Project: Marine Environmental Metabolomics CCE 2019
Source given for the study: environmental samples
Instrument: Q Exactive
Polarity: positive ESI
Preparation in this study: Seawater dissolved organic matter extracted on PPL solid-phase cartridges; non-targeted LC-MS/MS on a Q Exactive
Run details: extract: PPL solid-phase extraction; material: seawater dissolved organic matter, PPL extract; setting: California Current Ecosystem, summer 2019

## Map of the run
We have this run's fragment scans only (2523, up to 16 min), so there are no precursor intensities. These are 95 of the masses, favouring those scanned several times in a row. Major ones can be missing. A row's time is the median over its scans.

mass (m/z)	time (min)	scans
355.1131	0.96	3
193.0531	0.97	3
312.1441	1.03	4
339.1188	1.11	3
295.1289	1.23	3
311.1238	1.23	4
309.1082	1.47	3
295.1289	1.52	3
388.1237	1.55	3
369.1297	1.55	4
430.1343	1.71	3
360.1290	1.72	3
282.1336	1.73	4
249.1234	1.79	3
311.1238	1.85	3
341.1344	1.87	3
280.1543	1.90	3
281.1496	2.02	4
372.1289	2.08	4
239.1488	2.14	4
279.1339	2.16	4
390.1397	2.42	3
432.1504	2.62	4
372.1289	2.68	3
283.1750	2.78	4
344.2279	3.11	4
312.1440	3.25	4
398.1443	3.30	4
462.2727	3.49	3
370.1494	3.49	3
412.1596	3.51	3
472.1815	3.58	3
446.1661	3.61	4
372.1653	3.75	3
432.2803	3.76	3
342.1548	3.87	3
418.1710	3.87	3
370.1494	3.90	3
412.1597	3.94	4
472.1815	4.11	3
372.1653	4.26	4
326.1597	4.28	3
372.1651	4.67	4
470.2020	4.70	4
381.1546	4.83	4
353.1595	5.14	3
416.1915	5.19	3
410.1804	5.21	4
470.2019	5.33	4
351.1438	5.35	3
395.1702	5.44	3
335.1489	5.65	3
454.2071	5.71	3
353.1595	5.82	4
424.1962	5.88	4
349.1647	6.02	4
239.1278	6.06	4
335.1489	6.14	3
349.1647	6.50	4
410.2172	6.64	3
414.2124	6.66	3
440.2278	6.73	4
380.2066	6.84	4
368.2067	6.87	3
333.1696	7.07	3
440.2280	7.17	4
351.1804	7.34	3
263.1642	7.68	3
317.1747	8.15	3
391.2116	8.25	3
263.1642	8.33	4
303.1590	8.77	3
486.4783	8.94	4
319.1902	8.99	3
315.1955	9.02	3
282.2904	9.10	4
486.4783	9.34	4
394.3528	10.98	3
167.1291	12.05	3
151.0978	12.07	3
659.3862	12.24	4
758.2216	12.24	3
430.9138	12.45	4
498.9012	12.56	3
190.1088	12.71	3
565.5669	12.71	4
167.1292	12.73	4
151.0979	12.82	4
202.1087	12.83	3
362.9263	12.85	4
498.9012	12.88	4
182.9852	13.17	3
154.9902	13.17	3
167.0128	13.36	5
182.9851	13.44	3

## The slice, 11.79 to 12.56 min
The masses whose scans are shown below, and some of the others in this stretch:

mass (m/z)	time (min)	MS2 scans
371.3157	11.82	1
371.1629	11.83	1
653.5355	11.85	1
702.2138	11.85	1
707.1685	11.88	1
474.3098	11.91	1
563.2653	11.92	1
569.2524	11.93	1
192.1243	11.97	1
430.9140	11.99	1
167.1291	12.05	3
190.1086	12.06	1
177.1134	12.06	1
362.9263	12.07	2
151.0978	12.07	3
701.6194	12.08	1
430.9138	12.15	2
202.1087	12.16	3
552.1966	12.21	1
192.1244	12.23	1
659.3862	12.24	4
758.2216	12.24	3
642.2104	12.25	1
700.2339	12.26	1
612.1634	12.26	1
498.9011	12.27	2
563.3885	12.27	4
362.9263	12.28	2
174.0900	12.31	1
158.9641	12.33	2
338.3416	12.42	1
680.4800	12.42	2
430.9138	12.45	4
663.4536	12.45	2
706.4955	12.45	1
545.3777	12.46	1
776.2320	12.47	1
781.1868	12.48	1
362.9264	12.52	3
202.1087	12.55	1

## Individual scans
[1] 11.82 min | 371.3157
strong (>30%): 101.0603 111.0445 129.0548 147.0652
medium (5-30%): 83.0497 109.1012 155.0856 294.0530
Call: Likely Di(2-ethylhexyl) adipate, CCCCC(CC)COC(=O)CCCCC(=O)OCC(CC)CCCC (C22H42O4, [M+H]+). (p = 0.71). Class: Fatty Acyls.
Annotated peaks:
- 147.0652 = C6H11O4+
- 129.0548 = C6H9O3+
- 111.0445 = C6H7O2+
- 109.1012 = C8H13+
- 101.0603 = C5H9O2+
- 83.0497 = C5H7O+
Candidates for C22H42O4 [M+H]+, with the chance of each:
- Di(2-ethylhexyl) adipate, CCCCC(CC)COC(=O)CCCCC(=O)OCC(CC)CCCC 0.71
- bis(2,2,4-trimethylpentyl) hexanedioate, CC(C)CC(C)(C)COC(=O)CCCCC(=O)OCC(C)(C)CC(C)C 0.05
- Dioctyl adipate, CCCCCCCCOC(=O)CCCCC(=O)OCCCCCCCC 0.04
- not listed 0.20

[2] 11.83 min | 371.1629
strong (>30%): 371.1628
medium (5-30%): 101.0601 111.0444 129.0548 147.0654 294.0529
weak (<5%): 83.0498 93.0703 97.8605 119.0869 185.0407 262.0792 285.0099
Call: Likely siloxane background ion. A better scan would help confirm this. (p = 0.93)

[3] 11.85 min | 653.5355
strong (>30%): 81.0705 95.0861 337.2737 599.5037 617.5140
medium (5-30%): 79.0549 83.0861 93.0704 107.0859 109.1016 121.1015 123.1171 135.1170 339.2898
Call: Tentative composition C39H73O7+. (p = 0.89).
Annotated peaks:
- 339.2898 = C21H39O3+
- 135.1170 = C10H15+
- 123.1171 = C9H15+
- 109.1016 = C8H13+
- 107.0859 = C8H11+
- 95.0861 = C7H11+
- 93.0704 = C7H9+
- 83.0861 = C6H11+
- 81.0705 = C6H9+
- 79.0549 = C6H7+

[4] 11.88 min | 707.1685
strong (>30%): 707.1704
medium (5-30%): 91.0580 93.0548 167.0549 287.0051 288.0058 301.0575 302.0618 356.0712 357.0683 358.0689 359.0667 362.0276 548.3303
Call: By mass alone: 93.0548 C3H9O3+. Ranked ion formulas (unconfirmed): C30H35N4O12S2+, score 0.09. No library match.

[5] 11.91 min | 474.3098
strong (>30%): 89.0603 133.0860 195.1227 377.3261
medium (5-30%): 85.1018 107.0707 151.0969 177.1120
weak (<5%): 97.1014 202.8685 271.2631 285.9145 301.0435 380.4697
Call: Tentatively CCCCCCCCCCCCCOCCOCCOCCOCCOS(=O)(=O)O or a related isomer (C21H44O8S, [M+NH4]+). (p = 0.63). Class: Organic sulfuric acids and derivatives.
Annotated peaks:
- 195.1227 = C8H19O5+
- 177.1120 = C8H17O4+
- 151.0969 = C6H15O4+
- 107.0707 = C4H11O3+
- 89.0603 = C4H9O2+
- 85.1018 = C6H13+

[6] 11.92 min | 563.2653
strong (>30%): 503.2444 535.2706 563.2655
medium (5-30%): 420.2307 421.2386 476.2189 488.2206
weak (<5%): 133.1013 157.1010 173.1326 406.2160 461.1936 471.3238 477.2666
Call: Tentative composition C34H35N4O4+.

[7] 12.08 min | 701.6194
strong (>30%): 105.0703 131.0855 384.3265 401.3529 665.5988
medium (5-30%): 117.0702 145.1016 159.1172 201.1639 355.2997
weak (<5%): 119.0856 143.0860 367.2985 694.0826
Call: Tentatively CCCCCCC(O)CCCCCCCCCCC(=O)NCc1cccc(CNC(=O)CCCCCCCCCCC(O)CCCCCC)c1 or a related isomer (C44H80N2O4, [M+H]+). (p = 0.53). Class: Fatty Acyls.
Annotated peaks:
- 665.5988 = C44H77N2O2+ (2 H2O lost)
- 384.3265 = C26H42NO+
- 201.1639 = C15H21+
- 159.1172 = C12H15+
- 143.0860 = C11H11+
- 131.0855 = C10H11+
- 119.0856 = C9H11+
- 117.0702 = C9H9+
- 105.0703 = C8H9+

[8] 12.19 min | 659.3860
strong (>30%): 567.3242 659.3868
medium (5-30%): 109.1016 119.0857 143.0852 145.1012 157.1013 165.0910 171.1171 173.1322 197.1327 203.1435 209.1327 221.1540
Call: By mass alone: 171.1171 C13H15+, 119.0857 C9H11+, 109.1016 C8H13+. Formula: undetermined. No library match.

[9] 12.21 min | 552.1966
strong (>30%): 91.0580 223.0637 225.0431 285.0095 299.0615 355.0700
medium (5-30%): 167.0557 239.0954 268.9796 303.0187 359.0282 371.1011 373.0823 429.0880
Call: Likely siloxane background ion. (p = 0.95)

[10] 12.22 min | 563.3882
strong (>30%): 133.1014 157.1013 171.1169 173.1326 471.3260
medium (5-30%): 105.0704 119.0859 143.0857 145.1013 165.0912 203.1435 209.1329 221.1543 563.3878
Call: Ion C40H51O2+, likely [M+H]+ of C40H50O2; structure open. (p = 0.80).
Annotated peaks:
- 563.3878 = C40H51O2+ precursor
- 221.1543 = C14H21O2+
- 209.1329 = C16H17+
- 203.1435 = C14H19O+
- 173.1326 = C13H17+
- 171.1169 = C13H15+
- 165.0912 = C10H13O2+
- 157.1013 = C12H13+
- 143.0857 = C11H11+
- 119.0859 = C9H11+
- 105.0704 = C8H9+

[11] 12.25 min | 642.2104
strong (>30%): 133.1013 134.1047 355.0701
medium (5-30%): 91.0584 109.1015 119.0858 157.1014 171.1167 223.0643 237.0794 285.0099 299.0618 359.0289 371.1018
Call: Likely siloxane background ion. A better scan would help confirm this. (p = 0.93)

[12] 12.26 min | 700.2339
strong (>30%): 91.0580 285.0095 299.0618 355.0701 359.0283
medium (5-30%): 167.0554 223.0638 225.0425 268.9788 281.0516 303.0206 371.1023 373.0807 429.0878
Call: Likely siloxane background ion. (p = 0.95)

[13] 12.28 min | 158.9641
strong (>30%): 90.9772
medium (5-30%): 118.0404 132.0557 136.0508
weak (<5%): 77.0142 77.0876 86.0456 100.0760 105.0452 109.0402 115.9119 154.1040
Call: Formula: undetermined. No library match.

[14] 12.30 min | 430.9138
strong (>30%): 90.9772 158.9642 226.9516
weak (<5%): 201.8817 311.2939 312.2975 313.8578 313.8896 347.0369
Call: Likely salt cluster ion. (p = 0.84)

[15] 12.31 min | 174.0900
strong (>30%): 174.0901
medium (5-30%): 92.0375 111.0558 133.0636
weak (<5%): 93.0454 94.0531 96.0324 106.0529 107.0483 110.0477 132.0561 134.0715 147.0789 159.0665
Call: Mass differences fit HCN to 147.0789. By mass alone: 134.0715 C7H8N3+, 132.0561 C7H6N3+. Formula: undetermined. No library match.

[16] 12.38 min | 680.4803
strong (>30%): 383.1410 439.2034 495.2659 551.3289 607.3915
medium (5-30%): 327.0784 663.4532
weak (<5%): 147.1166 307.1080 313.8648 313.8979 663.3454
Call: The ion is C42H67NO4P+.

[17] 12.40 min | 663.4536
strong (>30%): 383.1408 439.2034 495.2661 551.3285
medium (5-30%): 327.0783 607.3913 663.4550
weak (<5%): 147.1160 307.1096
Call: The ion is C42H64O4P+.

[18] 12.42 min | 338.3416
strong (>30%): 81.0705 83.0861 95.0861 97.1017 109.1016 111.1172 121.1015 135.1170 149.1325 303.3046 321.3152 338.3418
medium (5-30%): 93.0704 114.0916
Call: Ion C22H44NO+, likely [M+H]+ of C22H43NO; structure open. (p = 0.98). Class: Fatty Acyls.
Annotated peaks:
- 338.3418 = C22H44NO+ precursor
- 149.1325 = C11H17+
- 135.1170 = C10H15+
- 114.0916 = C6H12NO+
- 111.1172 = C8H15+
- 109.1016 = C8H13+
- 97.1017 = C7H13+
- 95.0861 = C7H11+
- 93.0704 = C7H9+
- 83.0861 = C6H11+
- 81.0705 = C6H9+

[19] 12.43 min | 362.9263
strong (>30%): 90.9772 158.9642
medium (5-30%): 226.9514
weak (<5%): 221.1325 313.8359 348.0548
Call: Likely salt cluster ion. (p = 0.94)

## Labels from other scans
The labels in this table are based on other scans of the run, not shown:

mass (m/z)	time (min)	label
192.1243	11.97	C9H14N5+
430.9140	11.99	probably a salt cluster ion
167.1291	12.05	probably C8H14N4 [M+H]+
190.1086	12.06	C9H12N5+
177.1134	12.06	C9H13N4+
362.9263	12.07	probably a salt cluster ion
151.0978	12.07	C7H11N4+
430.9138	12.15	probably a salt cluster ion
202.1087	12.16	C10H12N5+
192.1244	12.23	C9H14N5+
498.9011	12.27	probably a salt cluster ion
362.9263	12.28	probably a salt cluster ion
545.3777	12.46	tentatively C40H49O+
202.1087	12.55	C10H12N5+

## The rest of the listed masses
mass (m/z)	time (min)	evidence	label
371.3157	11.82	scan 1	likely Di(2-ethylhexyl) adipate, C22H42O4 [M+H]+, usually a lab contaminant
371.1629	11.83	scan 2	probably a siloxane background ion
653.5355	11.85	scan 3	tentatively C39H73O7+
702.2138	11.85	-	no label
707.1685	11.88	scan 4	no label
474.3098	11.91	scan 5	tentatively CCCCCCCCCCCCCOCCOCCOCCOCCOS(=O)(=O)O or an isomer, C21H44O8S [M+NH4]+, usually a lab contaminant
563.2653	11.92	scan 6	tentatively C34H35N4O4+
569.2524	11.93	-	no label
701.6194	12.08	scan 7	tentatively CCCCCCC(O)CCCCCCCCCCC(=O)NCc1cccc(CNC(=O)CCCCCCCCCCC(O)CCCCCC)c1 or an isomer, C44H80N2O4 [M+H]+, usually a lab contaminant
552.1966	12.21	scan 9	probably a siloxane background ion
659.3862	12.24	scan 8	no label
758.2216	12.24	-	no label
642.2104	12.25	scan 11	probably a siloxane background ion
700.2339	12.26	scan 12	probably a siloxane background ion
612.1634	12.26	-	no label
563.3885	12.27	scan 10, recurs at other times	probably C40H50O2 [M+H]+ (perhaps background, or a peak's tail)
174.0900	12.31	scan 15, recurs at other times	no label (perhaps background, or a peak's tail)
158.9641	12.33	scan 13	no label
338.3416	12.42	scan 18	probably C22H43NO [M+H]+
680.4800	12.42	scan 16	probably C42H67NO4P+
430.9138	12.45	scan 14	probably a salt cluster ion
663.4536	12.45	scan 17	probably C42H64O4P+
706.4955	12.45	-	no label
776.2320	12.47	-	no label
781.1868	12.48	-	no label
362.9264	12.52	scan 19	probably a salt cluster ion